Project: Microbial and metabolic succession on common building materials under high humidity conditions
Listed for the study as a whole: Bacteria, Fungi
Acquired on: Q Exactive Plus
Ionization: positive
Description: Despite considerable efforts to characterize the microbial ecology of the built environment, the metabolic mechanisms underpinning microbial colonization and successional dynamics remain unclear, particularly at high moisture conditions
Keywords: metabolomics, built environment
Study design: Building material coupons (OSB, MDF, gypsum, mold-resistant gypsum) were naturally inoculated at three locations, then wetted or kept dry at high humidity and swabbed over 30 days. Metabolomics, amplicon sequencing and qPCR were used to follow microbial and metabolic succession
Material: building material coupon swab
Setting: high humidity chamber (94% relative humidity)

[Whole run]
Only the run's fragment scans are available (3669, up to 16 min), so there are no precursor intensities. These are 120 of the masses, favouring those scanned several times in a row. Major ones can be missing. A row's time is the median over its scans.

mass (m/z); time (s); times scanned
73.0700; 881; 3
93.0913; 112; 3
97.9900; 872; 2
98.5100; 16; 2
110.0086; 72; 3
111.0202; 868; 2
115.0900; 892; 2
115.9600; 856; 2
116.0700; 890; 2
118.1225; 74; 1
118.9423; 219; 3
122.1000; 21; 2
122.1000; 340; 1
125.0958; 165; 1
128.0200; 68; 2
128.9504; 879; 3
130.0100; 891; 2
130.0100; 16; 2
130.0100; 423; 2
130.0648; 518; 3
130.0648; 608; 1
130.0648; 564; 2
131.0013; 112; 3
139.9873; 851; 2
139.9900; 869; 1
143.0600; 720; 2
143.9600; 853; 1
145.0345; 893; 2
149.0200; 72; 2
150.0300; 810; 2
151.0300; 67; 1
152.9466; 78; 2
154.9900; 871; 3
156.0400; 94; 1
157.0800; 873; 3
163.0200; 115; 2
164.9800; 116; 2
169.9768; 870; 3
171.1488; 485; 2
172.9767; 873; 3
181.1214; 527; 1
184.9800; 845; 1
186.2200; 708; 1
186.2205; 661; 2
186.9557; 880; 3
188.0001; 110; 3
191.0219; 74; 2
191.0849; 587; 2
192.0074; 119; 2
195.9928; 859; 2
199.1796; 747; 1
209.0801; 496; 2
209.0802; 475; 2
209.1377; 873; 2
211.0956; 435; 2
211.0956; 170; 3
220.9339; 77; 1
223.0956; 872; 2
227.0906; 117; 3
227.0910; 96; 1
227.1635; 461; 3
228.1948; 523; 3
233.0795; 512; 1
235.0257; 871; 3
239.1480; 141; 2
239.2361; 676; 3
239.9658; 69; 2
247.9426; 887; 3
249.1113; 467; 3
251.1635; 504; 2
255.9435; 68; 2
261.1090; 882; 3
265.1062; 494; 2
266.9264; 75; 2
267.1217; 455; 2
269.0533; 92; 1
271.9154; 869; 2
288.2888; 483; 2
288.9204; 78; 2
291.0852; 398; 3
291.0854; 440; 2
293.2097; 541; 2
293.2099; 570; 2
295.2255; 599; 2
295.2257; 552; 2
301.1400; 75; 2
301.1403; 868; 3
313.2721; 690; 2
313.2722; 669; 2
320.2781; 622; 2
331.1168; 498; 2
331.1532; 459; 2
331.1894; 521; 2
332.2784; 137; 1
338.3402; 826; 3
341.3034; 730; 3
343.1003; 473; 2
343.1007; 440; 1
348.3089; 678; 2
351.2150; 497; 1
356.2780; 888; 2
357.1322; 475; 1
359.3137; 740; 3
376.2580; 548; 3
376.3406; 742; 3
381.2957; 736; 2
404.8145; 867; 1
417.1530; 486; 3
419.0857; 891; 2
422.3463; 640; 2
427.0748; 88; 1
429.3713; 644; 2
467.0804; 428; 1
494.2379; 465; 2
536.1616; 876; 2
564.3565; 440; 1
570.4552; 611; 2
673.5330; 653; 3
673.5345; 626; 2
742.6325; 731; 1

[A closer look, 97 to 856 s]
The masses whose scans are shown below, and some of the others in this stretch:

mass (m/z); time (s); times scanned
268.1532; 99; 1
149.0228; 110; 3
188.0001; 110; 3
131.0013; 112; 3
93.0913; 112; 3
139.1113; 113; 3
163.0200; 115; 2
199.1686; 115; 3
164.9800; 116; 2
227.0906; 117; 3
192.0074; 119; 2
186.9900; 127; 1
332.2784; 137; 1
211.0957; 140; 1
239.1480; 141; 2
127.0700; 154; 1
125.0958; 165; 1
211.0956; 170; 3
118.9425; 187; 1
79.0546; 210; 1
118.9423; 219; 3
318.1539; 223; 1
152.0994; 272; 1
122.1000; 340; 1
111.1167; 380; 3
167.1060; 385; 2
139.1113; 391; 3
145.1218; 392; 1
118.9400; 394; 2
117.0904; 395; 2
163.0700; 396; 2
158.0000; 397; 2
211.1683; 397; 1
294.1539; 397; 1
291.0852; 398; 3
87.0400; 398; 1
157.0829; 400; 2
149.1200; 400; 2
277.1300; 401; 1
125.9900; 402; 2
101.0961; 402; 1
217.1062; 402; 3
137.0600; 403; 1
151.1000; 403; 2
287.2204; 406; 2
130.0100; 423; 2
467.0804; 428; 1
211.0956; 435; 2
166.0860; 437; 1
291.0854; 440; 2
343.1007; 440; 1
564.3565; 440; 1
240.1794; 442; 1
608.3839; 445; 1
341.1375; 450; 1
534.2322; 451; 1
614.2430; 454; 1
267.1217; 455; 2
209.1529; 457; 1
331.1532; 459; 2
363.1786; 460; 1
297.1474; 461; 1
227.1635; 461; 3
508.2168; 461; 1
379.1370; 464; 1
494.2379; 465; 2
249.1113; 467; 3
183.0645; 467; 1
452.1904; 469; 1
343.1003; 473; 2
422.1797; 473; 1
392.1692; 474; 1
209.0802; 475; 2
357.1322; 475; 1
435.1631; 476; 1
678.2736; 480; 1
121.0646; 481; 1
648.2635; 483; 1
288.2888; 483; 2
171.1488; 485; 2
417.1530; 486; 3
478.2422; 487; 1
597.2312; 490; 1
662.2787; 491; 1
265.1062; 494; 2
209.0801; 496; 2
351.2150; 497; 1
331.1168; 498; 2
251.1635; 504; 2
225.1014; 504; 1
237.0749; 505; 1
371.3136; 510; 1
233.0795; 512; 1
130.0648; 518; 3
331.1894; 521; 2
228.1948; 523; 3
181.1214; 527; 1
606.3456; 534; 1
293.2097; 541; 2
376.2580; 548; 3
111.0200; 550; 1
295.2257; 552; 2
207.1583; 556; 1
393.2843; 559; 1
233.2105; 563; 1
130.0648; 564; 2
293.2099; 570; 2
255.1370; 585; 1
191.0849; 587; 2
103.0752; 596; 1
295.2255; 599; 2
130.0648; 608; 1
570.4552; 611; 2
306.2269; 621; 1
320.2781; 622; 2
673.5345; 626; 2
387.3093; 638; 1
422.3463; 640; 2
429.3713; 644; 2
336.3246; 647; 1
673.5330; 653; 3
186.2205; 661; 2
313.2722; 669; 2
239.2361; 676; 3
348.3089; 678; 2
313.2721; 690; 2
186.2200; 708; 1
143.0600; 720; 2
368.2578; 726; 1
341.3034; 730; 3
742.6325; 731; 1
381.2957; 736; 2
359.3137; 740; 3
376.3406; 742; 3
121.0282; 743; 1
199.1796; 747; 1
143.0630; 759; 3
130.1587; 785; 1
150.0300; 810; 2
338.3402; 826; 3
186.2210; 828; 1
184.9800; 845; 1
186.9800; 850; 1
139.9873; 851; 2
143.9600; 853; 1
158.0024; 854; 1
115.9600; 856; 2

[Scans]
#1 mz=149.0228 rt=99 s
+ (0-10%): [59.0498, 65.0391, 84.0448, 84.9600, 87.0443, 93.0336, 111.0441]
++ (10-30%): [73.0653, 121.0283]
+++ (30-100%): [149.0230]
Ion formula C8H5O3+; adduct and structure open.

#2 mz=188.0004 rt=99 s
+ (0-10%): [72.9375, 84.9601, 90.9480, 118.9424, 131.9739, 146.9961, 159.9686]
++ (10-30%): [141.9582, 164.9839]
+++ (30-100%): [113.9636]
Reads as inorganic or metal-containing ion.

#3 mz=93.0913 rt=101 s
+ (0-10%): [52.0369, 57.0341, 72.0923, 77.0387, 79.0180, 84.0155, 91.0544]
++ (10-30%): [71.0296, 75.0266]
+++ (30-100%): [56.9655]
No confident match or formula.

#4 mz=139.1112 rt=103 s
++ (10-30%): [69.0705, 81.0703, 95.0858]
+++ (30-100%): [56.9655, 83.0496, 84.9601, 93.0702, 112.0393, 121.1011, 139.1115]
Ion formula C9H15O+; adduct and structure open.
Peak formulas, by exact mass:
m/z 69.0705 C5H9+ (loss of C4H6O)
m/z 81.0703 C6H9+ (loss of C3H6O)
m/z 83.0496 C5H7O+ (loss of C4H8)
m/z 93.0702 C7H9+ (loss of C2H6O)
m/z 95.0858 C7H11+ (loss of C2H4O)
m/z 121.1011 C9H13+ (loss of H2O)
m/z 139.1115 C9H15O+ (precursor)
Candidates for C9H14O [M+H]+, with the chance of each:
Trans,cis-2,6-Nonadienal, CCC=CCCC=CC=O (14%)
7-methyloct-6-en-1-yn-3-ol, C#CC(O)CCC=C(C)C (5%)
CC(C)C1C=CC(=O)CC1 (5%)
other (76%)

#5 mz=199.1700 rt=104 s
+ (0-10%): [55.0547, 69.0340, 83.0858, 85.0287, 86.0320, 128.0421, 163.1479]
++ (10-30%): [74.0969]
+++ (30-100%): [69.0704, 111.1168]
C12H23O2+; most likely C12H22O2 as [M+H]+. No structure assigned.
Peak formulas, by exact mass:
m/z 55.0547 C4H7+
m/z 69.0340 C4H5O+
m/z 69.0704 C5H9+
m/z 83.0858 C6H11+
m/z 85.0287 C4H5O2+
m/z 111.1168 C8H15+ (loss of C4H8O2)
m/z 163.1479 C12H19+ (loss of 2 H2O)

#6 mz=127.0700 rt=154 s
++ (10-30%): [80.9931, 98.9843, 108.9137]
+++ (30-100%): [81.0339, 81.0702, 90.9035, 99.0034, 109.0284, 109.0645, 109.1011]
Not annotated.

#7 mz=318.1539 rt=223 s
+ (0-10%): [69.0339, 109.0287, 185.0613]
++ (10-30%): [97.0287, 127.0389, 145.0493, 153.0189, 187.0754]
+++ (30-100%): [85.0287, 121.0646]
[M+NH4]+ of Salidroside (C14H20O7); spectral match. OCC1OC(OCCc2ccc(O)cc2)C(O)C(O)C1O The spectrum does not separate it from 2-[4-(2-hydroxyethyl)phenoxy]-6-(hydroxymethyl)oxane-3,4,5-triol (OCCc1ccc(OC2OC(CO)C(O)C(O)C2O)cc1). (Organic oxygen compounds / Organooxygen compounds).
Peak formulas, by exact mass:
m/z 69.0339 C4H5O+
m/z 85.0287 C4H5O2+
m/z 97.0287 C5H5O2+
m/z 109.0287 C6H5O2+
m/z 121.0646 C8H9O+
m/z 127.0389 C6H7O3+
m/z 145.0493 C6H9O4+
m/z 187.0754 C12H11O2+

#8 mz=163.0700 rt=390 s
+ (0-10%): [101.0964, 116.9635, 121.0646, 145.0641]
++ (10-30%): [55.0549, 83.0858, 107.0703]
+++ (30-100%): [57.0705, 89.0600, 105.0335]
By mass alone: 107.0703 C4H11O3+, 89.0600 C4H9O2+. Commonly read as 89.0600 (polyethylene glycol unit), though other structures fit.

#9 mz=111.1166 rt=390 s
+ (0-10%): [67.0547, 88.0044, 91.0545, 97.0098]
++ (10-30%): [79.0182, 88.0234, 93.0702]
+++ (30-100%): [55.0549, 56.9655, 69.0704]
Ion formula C8H15+; adduct and structure open. This scan alone may not settle the call.
Peak formulas, by exact mass:
m/z 55.0549 C4H7+ (loss of C4H8)
m/z 67.0547 C5H7+ (loss of C3H8)
m/z 69.0704 C5H9+ (loss of C3H6)

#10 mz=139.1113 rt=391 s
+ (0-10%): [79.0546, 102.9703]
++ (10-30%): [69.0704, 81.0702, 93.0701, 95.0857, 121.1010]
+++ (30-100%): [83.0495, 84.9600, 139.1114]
Ion formula C9H15O+; adduct and structure open.
Peak formulas, by exact mass:
m/z 69.0704 C5H9+ (loss of C4H6O)
m/z 79.0546 C6H7+ (loss of C3H8O)
m/z 81.0702 C6H9+ (loss of C3H6O)
m/z 83.0495 C5H7O+ (loss of C4H8)
m/z 93.0701 C7H9+ (loss of C2H6O)
m/z 95.0857 C7H11+ (loss of C2H4O)
m/z 121.1010 C9H13+ (loss of H2O)
m/z 139.1114 C9H15O+ (precursor)
Candidates for C9H14O [M+H]+, with the chance of each:
Trans,cis-2,6-Nonadienal, CCC=CCCC=CC=O (14%)
7-methyloct-6-en-1-yn-3-ol, C#CC(O)CCC=C(C)C (5%)
CC(C)C1C=CC(=O)CC1 (5%)
other (76%)

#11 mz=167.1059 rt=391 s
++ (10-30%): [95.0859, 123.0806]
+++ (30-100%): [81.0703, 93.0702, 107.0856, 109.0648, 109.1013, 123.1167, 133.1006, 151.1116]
C10H15O2+; most likely C10H14O2 as [M+H]+. No structure assigned.
Peak formulas, by exact mass:
m/z 81.0703 C6H9+ (loss of C4H6O2)
m/z 93.0702 C7H9+ (loss of C3H6O2)
m/z 95.0859 C7H11+ (loss of C3H4O2)
m/z 107.0856 C8H11+ (loss of C2H4O2)
m/z 109.0648 C7H9O+ (loss of C3H6O)
m/z 109.1013 C8H13+ (loss of C2H2O2)
m/z 123.0806 C8H11O+ (loss of C2H4O)
m/z 123.1167 C9H15+ (loss of CO2)
Candidates for C10H14O2 [M+H]+, with the chance of each:
Nepetalactone, CC1=COC(=O)C2C(C)CCC12 (7%)
Wine lactone, CC1=CC2OC(=O)C(C)C2CC1 (4%)
other (89%)

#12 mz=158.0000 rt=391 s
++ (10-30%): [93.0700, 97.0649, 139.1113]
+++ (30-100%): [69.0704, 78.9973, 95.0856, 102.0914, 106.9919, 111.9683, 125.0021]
Unknown.

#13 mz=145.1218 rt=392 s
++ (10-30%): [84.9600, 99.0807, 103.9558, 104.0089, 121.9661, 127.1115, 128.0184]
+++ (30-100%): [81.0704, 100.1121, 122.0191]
C8H17O2+; most likely C8H16O2 as [M+H]+. No structure assigned. Much of the strong signal is not assigned to this ion.

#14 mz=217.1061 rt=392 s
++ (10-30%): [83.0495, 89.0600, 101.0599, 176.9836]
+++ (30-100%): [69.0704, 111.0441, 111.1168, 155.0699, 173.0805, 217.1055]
C10H17O5+; most likely C10H16O5 as [M+H]+. No structure assigned.
Peak formulas, by exact mass:
m/z 69.0704 C5H9+
m/z 83.0495 C5H7O+
m/z 89.0600 C4H9O2+
m/z 101.0599 C5H9O2+
m/z 111.0441 C6H7O2+
m/z 111.1168 C8H15+
m/z 155.0699 C8H11O3+ (loss of C2H6O2)
m/z 173.0805 C8H13O4+ (loss of C2H4O)
m/z 217.1055 C10H17O5+ (precursor)

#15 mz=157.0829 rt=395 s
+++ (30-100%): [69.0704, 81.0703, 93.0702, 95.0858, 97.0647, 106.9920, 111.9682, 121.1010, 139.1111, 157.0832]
Ion formula probably C6H14NaO3+. This ion alone may not settle the call. Much of the strong signal is not assigned to this ion.

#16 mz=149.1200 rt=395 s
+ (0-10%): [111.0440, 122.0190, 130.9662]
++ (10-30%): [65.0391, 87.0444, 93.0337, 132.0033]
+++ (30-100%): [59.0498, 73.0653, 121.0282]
No annotation.

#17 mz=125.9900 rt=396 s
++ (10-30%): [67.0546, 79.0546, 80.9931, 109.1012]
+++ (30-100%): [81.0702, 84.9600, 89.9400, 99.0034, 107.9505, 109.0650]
Unknown.

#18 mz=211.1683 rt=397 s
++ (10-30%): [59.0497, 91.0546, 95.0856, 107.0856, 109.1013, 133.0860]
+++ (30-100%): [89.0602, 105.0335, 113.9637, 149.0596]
C13H23O2+; most likely C13H22O2 as [M+H]+. No structure assigned.

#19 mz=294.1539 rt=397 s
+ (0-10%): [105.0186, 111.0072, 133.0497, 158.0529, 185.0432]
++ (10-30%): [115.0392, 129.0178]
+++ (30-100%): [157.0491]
[M+NH4]+ of C12H20O7, probably Triethyl citrate, CCOC(=O)CC(O)(CC(=O)OCC)C(=O)OCC. Likely class: Carboxylic acids and derivatives.
Peak formulas, by exact mass:
m/z 115.0392 C5H7O3+
m/z 129.0178 C5H5O4+
m/z 133.0497 C5H9O4+
m/z 157.0491 C7H9O4+
Candidates for C12H20O7 [M+NH4]+, with the chance of each:
Triethyl citrate, CCOC(=O)CC(O)(CC(=O)OCC)C(=O)OCC (87%)
other (13%)

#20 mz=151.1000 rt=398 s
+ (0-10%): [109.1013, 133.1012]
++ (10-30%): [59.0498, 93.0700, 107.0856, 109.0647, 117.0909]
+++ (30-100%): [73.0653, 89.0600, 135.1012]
By mass alone: 109.1013 C8H13+, 107.0856 C8H11+, 93.0700 C7H9+.

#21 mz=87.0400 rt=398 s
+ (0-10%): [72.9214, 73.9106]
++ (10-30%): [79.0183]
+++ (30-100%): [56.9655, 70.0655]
Unassigned.

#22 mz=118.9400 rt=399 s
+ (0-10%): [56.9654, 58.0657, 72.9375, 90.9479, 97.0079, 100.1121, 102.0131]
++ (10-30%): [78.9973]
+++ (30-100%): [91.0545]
Unassigned.

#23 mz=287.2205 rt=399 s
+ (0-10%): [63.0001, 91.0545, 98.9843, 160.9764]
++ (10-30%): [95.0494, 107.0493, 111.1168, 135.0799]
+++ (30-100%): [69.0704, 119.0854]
[M+H]+ of C16H30O4, probably 2,2,4-Trimethyl-1,3-pentadienol diisobutyrate, CC(C)C(=O)OCC(C)(C)C(OC(=O)C(C)C)C(C)C.
Peak formulas, by exact mass:
m/z 69.0704 C5H9+
m/z 95.0494 C6H7O+
m/z 107.0493 C7H7O+
m/z 111.1168 C8H15+
m/z 119.0854 C9H11+
m/z 135.0799 C9H11O+
Candidates for C16H30O4 [M+H]+, with the chance of each:
2,2,4-Trimethyl-1,3-pentadienol diisobutyrate, CC(C)C(=O)OCC(C)(C)C(OC(=O)C(C)C)C(C)C (81%)
other (19%)

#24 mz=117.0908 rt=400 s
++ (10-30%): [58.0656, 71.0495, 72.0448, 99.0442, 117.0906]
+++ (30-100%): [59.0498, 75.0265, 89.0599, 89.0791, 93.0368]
C6H13O2+; most likely C6H12O2 as [M+H]+. No structure assigned. Much of the strong signal is not assigned to this ion.

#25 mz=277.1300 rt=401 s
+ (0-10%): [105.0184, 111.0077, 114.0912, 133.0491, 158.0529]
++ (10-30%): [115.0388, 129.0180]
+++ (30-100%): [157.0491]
By mass alone: 115.0388 C5H7O3+, 105.0184 C3H5O4+.

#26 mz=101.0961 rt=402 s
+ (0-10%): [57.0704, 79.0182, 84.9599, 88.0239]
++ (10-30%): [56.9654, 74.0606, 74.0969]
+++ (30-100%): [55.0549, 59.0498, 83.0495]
C6H13O+; most likely C6H12O as [M+H]+. No structure assigned. This scan alone may not settle the call.
Peak formulas, by exact mass:
m/z 55.0549 C4H7+ (loss of C2H6O)
m/z 57.0704 C4H9+ (loss of C2H4O)
m/z 59.0498 C3H7O+ (loss of C3H6)
Candidates for C6H12O [M+H]+, with the chance of each:
3-Hexen-1-ol, CCC=CCCO (24%)
1-hexen-3-ol, C=CC(O)CCC (6%)
Methyl isobutyl ketone, CC(=O)CC(C)C (6%)
3-Methyl-1-penten-3-ol, C=CC(C)(O)CC (5%)
other (59%)

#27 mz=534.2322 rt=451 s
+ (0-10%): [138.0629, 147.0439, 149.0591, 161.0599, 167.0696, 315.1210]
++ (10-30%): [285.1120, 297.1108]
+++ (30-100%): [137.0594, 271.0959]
C27H36NO10+; most likely C27H32O10 as [M+NH4]+. No structure assigned. Likely class: Dibenzylbutane lignans.
Peak formulas, by exact mass:
m/z 137.0594 C8H9O2+
m/z 147.0439 C9H7O2+
m/z 149.0591 C9H9O2+
m/z 161.0599 C10H9O2+
m/z 167.0696 C9H11O3+
m/z 271.0959 C16H15O4+
m/z 285.1120 C17H17O4+
m/z 297.1108 C18H17O4+
m/z 315.1210 C18H19O5+
Candidates for C27H32O10 [M+NH4]+, with the chance of each:
COc1cc(C(O)C(CO)Oc2ccc(C(O)C(CO)c3ccc(O)c(OC)c3)cc2OC)ccc1O (44%)
COc1cc(C(O)C(CO)Oc2ccc(C(O)C(CO)Oc3ccccc3OC)cc2OC)ccc1O (6%)
other (50%)

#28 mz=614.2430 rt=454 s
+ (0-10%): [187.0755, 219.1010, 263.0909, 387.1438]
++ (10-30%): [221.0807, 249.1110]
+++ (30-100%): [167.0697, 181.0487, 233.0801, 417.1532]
C28H40NO14+; most likely C28H36O14 as [M+NH4]+. No structure assigned. Likely class: Lignan glycosides.
Peak formulas, by exact mass:
m/z 167.0697 C9H11O3+
m/z 181.0487 C9H9O4+
m/z 187.0755 C12H11O2+
m/z 219.1010 C13H15O3+
m/z 221.0807 C12H13O4+
m/z 233.0801 C13H13O4+
m/z 249.1110 C14H17O4+
m/z 263.0909 C14H15O5+
m/z 387.1438 C21H23O7+
m/z 417.1532 C22H25O8+

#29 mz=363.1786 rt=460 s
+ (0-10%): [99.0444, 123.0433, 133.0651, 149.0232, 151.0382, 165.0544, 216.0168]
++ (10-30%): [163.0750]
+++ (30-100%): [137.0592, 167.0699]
C20H27O6+; most likely C20H26O6 as [M+H]+. No structure assigned.
Peak formulas, by exact mass:
m/z 99.0444 C5H7O2+
m/z 123.0433 C7H7O2+
m/z 133.0651 C9H9O+
m/z 137.0592 C8H9O2+
m/z 149.0232 C8H5O3+
m/z 151.0382 C8H7O3+
m/z 163.0750 C10H11O2+
m/z 165.0544 C9H9O3+
m/z 167.0699 C9H11O3+
Candidates for C20H26O6 [M+H]+, with the chance of each:
Secoisolariciresinol, COc1cc(CC(CO)C(CO)Cc2ccc(O)c(OC)c2)ccc1O (17%)
Ligraminol E, COc1cc(CC(CO)Oc2ccc(CCCO)cc2OC)ccc1O (6%)
other (77%)

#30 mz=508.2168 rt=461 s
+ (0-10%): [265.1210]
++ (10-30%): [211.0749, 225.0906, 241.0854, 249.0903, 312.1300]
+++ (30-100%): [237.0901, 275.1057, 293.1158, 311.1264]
C25H34NO10+; most likely C25H30O10 as [M+NH4]+. No structure assigned. Likely class: Diarylheptanoids.
Peak formulas, by exact mass:
m/z 211.0749 C14H11O2+
m/z 225.0906 C15H13O2+
m/z 237.0901 C16H13O2+
m/z 241.0854 C15H13O3+
m/z 249.0903 C17H13O2+
m/z 265.1210 C18H17O2+
m/z 275.1057 C19H15O2+
m/z 311.1264 C19H19O4+

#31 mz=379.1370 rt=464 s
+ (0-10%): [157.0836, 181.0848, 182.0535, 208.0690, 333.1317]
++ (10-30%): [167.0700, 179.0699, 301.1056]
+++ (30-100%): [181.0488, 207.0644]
C19H23O8+; most likely C19H22O8 as [M+H]+. No structure assigned.
Peak formulas, by exact mass:
m/z 167.0700 C9H11O3+
m/z 179.0699 C10H11O3+
m/z 181.0488 C9H9O4+
m/z 181.0848 C10H13O3+
m/z 207.0644 C11H11O4+
m/z 301.1056 C17H17O5+ (loss of C2H6O3)
Candidates for C19H22O8 [M+H]+, with the chance of each:
COc1cc(C(=O)C(CO)c2cc(OC)c(O)c(OC)c2)cc(OC)c1O (18%)
COc1cc(C(=O)C(CO)Oc2c(OC)cccc2OC)cc(OC)c1O (7%)
other (75%)

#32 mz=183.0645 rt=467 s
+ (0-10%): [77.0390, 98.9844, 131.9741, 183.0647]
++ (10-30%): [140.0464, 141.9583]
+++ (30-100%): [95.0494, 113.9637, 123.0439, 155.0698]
C9H11O4+; most likely C9H10O4 as [M+H]+. No structure assigned. Likely class: Phenols.
Peak formulas, by exact mass:
m/z 77.0390 C6H5+
m/z 95.0494 C6H7O+ (loss of C3H4O3)
m/z 123.0439 C7H7O2+ (loss of C2H4O2)
m/z 140.0464 C7H8O3+•
m/z 155.0698 C8H11O3+ (loss of CO)
m/z 183.0647 C9H11O4+ (precursor)
Candidates for C9H10O4 [M+H]+, with the chance of each:
Syringaldehyde, COc1cc(C=O)cc(OC)c1O (38%)
other (62%)

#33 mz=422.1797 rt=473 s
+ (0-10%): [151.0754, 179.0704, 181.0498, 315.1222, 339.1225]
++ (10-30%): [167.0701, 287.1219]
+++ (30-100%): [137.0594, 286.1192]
C21H28NO8+; most likely C21H24O8 as [M+NH4]+. No structure assigned.
Peak formulas, by exact mass:
m/z 137.0594 C8H9O2+
m/z 167.0701 C9H11O3+
m/z 179.0704 C10H11O3+
m/z 286.1192 C17H18O4+•
m/z 315.1222 C18H19O5+
m/z 339.1225 C20H19O5+

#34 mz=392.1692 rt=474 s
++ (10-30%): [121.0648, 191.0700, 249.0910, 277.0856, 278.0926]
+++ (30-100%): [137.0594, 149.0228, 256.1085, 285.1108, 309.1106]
C20H26NO7+; most likely C20H22O7 as [M+NH4]+. No structure assigned.
Peak formulas, by exact mass:
m/z 121.0648 C8H9O+
m/z 137.0594 C8H9O2+
m/z 149.0228 C8H5O3+
m/z 191.0700 C11H11O3+
m/z 249.0910 C17H13O2+
m/z 256.1085 C16H16O3+•
m/z 277.0856 C18H13O3+
m/z 278.0926 C18H14O3+•
m/z 285.1108 C17H17O4+
m/z 309.1106 C19H17O4+

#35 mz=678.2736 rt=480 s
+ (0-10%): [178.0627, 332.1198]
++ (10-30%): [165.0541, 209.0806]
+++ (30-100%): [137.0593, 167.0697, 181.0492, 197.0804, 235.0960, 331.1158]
C33H44NO14+; most likely C33H40O14 as [M+NH4]+. No structure assigned. Likely class: Furanoid lignans.
Peak formulas, by exact mass:
m/z 137.0593 C8H9O2+
m/z 165.0541 C9H9O3+
m/z 167.0697 C9H11O3+
m/z 181.0492 C9H9O4+
m/z 197.0804 C10H13O4+
m/z 209.0806 C11H13O4+
m/z 235.0960 C13H15O4+
m/z 331.1158 C18H19O6+

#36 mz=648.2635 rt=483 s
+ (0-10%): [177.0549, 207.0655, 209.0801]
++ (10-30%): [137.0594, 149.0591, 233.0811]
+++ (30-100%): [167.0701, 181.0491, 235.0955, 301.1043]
C32H42NO13+; most likely C32H38O13 as [M+NH4]+. No structure assigned. Likely class: Furanoid lignans.
Peak formulas, by exact mass:
m/z 137.0594 C8H9O2+
m/z 149.0591 C9H9O2+
m/z 167.0701 C9H11O3+
m/z 177.0549 C10H9O3+
m/z 181.0491 C9H9O4+
m/z 207.0655 C11H11O4+
m/z 209.0801 C11H13O4+
m/z 233.0811 C13H13O4+
m/z 235.0955 C13H15O4+

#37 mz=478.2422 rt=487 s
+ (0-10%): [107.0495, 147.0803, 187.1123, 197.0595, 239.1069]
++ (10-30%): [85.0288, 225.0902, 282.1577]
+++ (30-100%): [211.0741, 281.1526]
C25H36NO8+; most likely C25H32O8 as [M+NH4]+. No structure assigned.
Peak formulas, by exact mass:
m/z 85.0288 C4H5O2+
m/z 107.0495 C7H7O+
m/z 147.0803 C10H11O+
m/z 197.0595 C13H9O2+
m/z 211.0741 C14H11O2+
m/z 225.0902 C15H13O2+
m/z 239.1069 C16H15O2+
m/z 281.1526 C19H21O2+

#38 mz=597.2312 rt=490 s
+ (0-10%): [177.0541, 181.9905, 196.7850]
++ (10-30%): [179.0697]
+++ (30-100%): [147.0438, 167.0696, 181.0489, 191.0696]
Ion formula C32H37O11+; adduct and structure open.
Peak formulas, by exact mass:
m/z 147.0438 C9H7O2+
m/z 167.0696 C9H11O3+
m/z 177.0541 C10H9O3+
m/z 179.0697 C10H11O3+
m/z 181.0489 C9H9O4+
m/z 191.0696 C11H11O3+

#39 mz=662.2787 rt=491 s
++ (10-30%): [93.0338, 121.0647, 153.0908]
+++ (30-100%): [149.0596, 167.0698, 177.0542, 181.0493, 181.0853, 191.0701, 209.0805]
C33H44NO13+; most likely C33H40O13 as [M+NH4]+. No structure assigned.
Peak formulas, by exact mass:
m/z 93.0338 C6H5O+
m/z 121.0647 C8H9O+
m/z 149.0596 C9H9O2+
m/z 153.0908 C9H13O2+
m/z 167.0698 C9H11O3+
m/z 177.0542 C10H9O3+
m/z 181.0493 C9H9O4+
m/z 181.0853 C10H13O3+
m/z 191.0701 C11H11O3+
m/z 209.0805 C11H13O4+

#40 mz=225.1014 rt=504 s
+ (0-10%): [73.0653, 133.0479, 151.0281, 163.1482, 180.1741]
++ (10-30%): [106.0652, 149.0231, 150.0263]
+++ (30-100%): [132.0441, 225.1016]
Ion formula C14H13N2O+; adduct and structure open.
Peak formulas, by exact mass:
m/z 106.0652 C7H8N+
m/z 132.0441 C8H6NO+ (loss of C6H7N)
m/z 225.1016 C14H13N2O+ (precursor)

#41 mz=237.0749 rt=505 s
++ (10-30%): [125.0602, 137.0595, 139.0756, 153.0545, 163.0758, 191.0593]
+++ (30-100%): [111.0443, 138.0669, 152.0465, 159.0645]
Ion formula C12H13O5+; adduct and structure open.
Peak formulas, by exact mass:
m/z 111.0443 C6H7O2+
m/z 125.0602 C7H9O2+
m/z 137.0595 C8H9O2+
m/z 138.0669 C8H10O2+•
m/z 139.0756 C8H11O2+ (loss of C4H2O3)
m/z 152.0465 C8H8O3+•
m/z 153.0545 C8H9O3+ (loss of C4H4O2)
m/z 163.0758 C10H11O2+ (loss of C2H2O3)

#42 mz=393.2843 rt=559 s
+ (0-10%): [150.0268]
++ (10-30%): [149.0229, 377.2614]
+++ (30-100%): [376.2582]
Ion formula probably C21H37N4O3+.
Peak formulas, by exact mass:
m/z 149.0229 C8H5O3+
m/z 376.2582 C21H34N3O3+ (loss of NH3)
Candidates for C21H33N3O3 [M+NH4]+, with the chance of each:
CC(C)(C)C(=O)Nc1cc(NC(=O)C(C)(C)C)cc(NC(=O)C(C)(C)C)c1 (25%)
other (75%)

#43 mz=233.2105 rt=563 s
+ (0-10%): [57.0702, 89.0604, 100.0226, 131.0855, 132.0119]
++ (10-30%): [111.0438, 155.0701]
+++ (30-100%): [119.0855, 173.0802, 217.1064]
By mass alone: 89.0604 C4H9O2+, 57.0702 C4H9+.

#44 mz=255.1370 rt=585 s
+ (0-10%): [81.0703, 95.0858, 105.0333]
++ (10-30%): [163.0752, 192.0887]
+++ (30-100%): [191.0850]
Ion formula probably C17H19O2+.
Peak formulas, by exact mass:
m/z 105.0333 C7H5O+
m/z 163.0752 C10H11O2+ (loss of C7H8)
m/z 191.0850 C15H11+

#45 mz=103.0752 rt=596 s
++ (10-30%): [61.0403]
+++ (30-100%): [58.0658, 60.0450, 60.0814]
C5H11O2+; most likely C5H10O2 as [M+H]+. No structure assigned. Much of the strong signal is not assigned to this ion.

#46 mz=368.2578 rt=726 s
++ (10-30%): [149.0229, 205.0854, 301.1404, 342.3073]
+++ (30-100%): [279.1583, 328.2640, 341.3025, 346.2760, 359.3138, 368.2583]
Unassigned.

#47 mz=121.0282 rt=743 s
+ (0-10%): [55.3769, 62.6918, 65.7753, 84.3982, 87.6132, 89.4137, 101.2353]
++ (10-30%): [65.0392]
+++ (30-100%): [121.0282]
Ion formula probably C7H5O2+. May be an in-source fragment.

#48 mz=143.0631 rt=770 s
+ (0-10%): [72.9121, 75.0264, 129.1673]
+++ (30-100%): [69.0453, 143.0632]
Ion formula probably C6H11N2S+.
Peak formulas, by exact mass:
m/z 69.0453 C3H5N2+ (loss of C3H6S)
m/z 75.0264 C3H7S+ (loss of C3H4N2)
m/z 143.0632 C6H11N2S+ (precursor)
Candidates for C6H10N2S [M+H]+, with the chance of each:
3-imidazol-1-ylpropane-1-thiol, SCCCn1ccnc1 (49%)
other (51%)

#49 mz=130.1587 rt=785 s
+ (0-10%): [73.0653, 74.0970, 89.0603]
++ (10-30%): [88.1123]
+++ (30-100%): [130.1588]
Ion formula C8H20N+; adduct and structure open. Likely class: Organonitrogen compounds.
Peak formulas, by exact mass:
m/z 74.0970 C4H12N+ (loss of C4H8)
m/z 88.1123 C5H14N+ (loss of C3H6)
m/z 130.1588 C8H20N+ (precursor)

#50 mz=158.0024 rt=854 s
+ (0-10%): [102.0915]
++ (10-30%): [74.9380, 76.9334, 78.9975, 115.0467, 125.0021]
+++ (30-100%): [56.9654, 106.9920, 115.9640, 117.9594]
Reads as inorganic or metal-containing ion. This scan alone may not settle the call.

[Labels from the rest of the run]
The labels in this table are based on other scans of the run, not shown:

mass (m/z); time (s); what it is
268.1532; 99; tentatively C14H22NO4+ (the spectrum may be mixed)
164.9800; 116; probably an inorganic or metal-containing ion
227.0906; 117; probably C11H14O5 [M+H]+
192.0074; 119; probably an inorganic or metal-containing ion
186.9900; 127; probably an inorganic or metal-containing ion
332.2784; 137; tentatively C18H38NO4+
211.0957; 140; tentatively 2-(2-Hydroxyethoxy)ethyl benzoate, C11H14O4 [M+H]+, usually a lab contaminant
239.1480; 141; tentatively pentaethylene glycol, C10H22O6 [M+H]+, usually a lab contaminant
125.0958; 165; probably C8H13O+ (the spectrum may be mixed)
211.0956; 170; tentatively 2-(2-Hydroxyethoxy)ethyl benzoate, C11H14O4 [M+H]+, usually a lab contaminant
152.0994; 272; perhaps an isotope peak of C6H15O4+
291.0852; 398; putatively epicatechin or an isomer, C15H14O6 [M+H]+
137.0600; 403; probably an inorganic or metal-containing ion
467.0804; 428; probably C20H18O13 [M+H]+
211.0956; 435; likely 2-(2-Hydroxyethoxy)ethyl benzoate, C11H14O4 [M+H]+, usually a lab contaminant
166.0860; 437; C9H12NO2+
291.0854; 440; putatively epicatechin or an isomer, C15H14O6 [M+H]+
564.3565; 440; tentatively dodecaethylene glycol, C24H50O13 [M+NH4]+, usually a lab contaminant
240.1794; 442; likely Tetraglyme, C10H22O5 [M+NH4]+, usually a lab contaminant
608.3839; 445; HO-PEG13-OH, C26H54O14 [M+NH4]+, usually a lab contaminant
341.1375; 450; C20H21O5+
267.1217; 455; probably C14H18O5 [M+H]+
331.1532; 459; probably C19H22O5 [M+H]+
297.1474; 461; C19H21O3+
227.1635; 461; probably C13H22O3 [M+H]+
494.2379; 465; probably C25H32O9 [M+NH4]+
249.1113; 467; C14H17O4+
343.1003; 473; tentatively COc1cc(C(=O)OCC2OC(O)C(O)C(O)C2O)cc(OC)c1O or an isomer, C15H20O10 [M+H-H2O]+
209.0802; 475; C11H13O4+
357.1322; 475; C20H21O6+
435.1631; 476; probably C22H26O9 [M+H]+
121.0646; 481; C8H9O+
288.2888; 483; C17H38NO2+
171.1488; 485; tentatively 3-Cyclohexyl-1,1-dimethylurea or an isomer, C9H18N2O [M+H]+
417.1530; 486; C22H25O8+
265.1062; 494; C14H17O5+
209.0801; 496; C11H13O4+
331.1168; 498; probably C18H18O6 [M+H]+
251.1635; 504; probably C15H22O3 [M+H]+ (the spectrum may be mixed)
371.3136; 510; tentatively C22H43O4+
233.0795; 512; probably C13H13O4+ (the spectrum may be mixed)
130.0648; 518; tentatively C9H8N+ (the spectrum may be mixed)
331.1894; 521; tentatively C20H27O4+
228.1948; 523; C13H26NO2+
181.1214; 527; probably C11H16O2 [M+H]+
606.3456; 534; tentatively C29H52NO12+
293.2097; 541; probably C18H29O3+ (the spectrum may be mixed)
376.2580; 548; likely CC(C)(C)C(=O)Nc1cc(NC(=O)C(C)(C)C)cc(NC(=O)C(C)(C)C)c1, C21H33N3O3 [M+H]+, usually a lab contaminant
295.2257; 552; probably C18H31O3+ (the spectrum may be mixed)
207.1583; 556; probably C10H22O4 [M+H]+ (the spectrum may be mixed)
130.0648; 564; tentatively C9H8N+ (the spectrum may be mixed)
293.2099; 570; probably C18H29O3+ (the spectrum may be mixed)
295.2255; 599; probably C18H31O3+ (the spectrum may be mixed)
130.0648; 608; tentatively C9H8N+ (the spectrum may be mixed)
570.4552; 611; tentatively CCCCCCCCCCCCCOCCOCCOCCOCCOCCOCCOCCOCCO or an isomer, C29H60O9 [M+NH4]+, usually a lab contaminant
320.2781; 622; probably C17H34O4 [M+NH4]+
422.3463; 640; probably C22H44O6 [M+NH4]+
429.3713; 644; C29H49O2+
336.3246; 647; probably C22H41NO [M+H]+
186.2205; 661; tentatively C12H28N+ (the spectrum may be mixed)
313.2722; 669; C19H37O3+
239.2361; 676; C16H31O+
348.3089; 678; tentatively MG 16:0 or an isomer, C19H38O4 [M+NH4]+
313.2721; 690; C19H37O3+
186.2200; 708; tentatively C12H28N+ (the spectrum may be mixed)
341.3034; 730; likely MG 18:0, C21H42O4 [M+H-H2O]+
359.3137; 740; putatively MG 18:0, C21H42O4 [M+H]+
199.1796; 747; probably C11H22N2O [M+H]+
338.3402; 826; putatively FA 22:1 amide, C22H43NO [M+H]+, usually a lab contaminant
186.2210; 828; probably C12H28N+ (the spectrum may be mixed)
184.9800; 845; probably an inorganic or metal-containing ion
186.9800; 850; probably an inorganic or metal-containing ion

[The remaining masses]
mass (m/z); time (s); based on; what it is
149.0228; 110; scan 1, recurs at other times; probably C8H5O3+ (perhaps background, or a peak's tail)
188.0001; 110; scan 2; probably an inorganic or metal-containing ion
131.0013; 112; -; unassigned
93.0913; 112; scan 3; unassigned
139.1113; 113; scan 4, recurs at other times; C9H15O+ (perhaps background, or a peak's tail)
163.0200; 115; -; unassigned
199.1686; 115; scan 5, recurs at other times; probably C12H22O2 [M+H]+ (perhaps background, or a peak's tail)
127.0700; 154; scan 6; unassigned
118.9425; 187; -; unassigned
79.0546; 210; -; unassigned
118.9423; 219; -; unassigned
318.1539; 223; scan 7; putatively Salidroside or an isomer, C14H20O7 [M+NH4]+
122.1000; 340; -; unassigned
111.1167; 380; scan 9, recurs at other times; probably C8H15+ (perhaps background, or a peak's tail)
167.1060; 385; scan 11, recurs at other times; probably C10H14O2 [M+H]+ (perhaps background, or a peak's tail)
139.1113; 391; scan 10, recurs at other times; C9H15O+ (perhaps background, or a peak's tail)
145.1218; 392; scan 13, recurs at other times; probably C8H16O2 [M+H]+ (the spectrum may be mixed) (perhaps background, or a peak's tail)
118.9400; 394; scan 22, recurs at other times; unassigned (perhaps background, or a peak's tail)
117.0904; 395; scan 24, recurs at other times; probably C6H12O2 [M+H]+ (the spectrum may be mixed) (perhaps background, or a peak's tail)
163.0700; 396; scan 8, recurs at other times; unassigned (perhaps background, or a peak's tail)
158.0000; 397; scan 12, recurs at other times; unassigned (perhaps background, or a peak's tail)
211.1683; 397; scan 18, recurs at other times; probably C13H22O2 [M+H]+ (perhaps background, or a peak's tail)
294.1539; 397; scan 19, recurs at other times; likely Triethyl citrate, C12H20O7 [M+NH4]+, usually a lab contaminant (perhaps background, or a peak's tail)
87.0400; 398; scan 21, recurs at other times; unassigned (perhaps background, or a peak's tail)
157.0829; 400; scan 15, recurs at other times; tentatively C6H14NaO3+ (the spectrum may be mixed) (perhaps background, or a peak's tail)
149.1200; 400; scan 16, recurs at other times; unassigned (perhaps background, or a peak's tail)
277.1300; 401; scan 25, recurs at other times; unassigned (perhaps background, or a peak's tail)
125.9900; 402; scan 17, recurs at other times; unassigned (perhaps background, or a peak's tail)
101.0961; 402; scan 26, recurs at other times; probably C6H12O [M+H]+ (perhaps background, or a peak's tail)
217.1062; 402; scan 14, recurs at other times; probably C10H16O5 [M+H]+ (perhaps background, or a peak's tail)
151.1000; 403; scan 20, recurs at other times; unassigned (perhaps background, or a peak's tail)
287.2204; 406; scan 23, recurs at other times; likely 2,2,4-Trimethyl-1,3-pentadienol diisobutyrate, C16H30O4 [M+H]+, usually a lab contaminant (perhaps background, or a peak's tail)
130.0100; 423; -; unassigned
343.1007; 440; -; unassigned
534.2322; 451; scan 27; probably C27H32O10 [M+NH4]+
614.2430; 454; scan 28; probably C28H36O14 [M+NH4]+
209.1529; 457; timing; probably [M+H-H2O]+ of the molecule that gives 227.1635 (C13H22O3)
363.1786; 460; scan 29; probably C20H26O6 [M+H]+
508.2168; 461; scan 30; probably C25H30O10 [M+NH4]+
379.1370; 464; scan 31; probably C19H22O8 [M+H]+
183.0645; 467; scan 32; probably C9H10O4 [M+H]+
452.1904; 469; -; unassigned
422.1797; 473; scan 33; probably C21H24O8 [M+NH4]+
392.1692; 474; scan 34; probably C20H22O7 [M+NH4]+
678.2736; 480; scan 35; probably C33H40O14 [M+NH4]+
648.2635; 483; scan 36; probably C32H38O13 [M+NH4]+
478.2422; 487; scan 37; probably C25H32O8 [M+NH4]+
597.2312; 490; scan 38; C32H37O11+
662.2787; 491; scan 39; probably C33H40O13 [M+NH4]+
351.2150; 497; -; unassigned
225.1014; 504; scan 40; C14H13N2O+
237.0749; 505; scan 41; C12H13O5+
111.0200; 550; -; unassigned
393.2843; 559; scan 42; tentatively C21H37N4O3+
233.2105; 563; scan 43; unassigned
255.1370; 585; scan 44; tentatively C17H19O2+
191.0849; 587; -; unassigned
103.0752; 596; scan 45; probably C5H10O2 [M+H]+ (the spectrum may be mixed)
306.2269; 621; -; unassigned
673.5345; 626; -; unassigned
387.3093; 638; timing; probably [M+H-H2O]+ of the molecule that gives 422.3463 (C22H44O6)
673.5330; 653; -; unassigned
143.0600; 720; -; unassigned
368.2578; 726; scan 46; unassigned
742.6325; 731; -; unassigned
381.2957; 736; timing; probably [M+Na]+ of the molecule that gives 359.3137 (putatively MG 18:0)
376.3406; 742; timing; probably [M+NH4]+ of the molecule that gives 359.3137 (putatively MG 18:0)
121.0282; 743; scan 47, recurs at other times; tentatively C7H5O2+ (perhaps background, or a peak's tail)
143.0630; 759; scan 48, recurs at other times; tentatively C6H11N2S+ (perhaps background, or a peak's tail)
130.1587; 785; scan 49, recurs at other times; C8H20N+ (perhaps background, or a peak's tail)
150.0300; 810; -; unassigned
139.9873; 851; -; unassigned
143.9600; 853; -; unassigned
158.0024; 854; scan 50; probably an inorganic or metal-containing ion
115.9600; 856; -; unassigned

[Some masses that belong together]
- At 461 s, 2 masses probably come from one molecule, C13H22O3: 227.1635 [M+H]+ and 209.1529 [M+H-H2O]+.
- At 640 s, 2 masses probably come from one molecule, C22H44O6: 422.3463 [M+NH4]+ and 387.3093 [M+H-H2O]+.
- At 740 s, 3 masses probably come from one molecule, putatively MG 18:0 (C21H42O4): 359.3137 [M+H]+, 381.2957 [M+Na]+ and 376.3406 [M+NH4]+.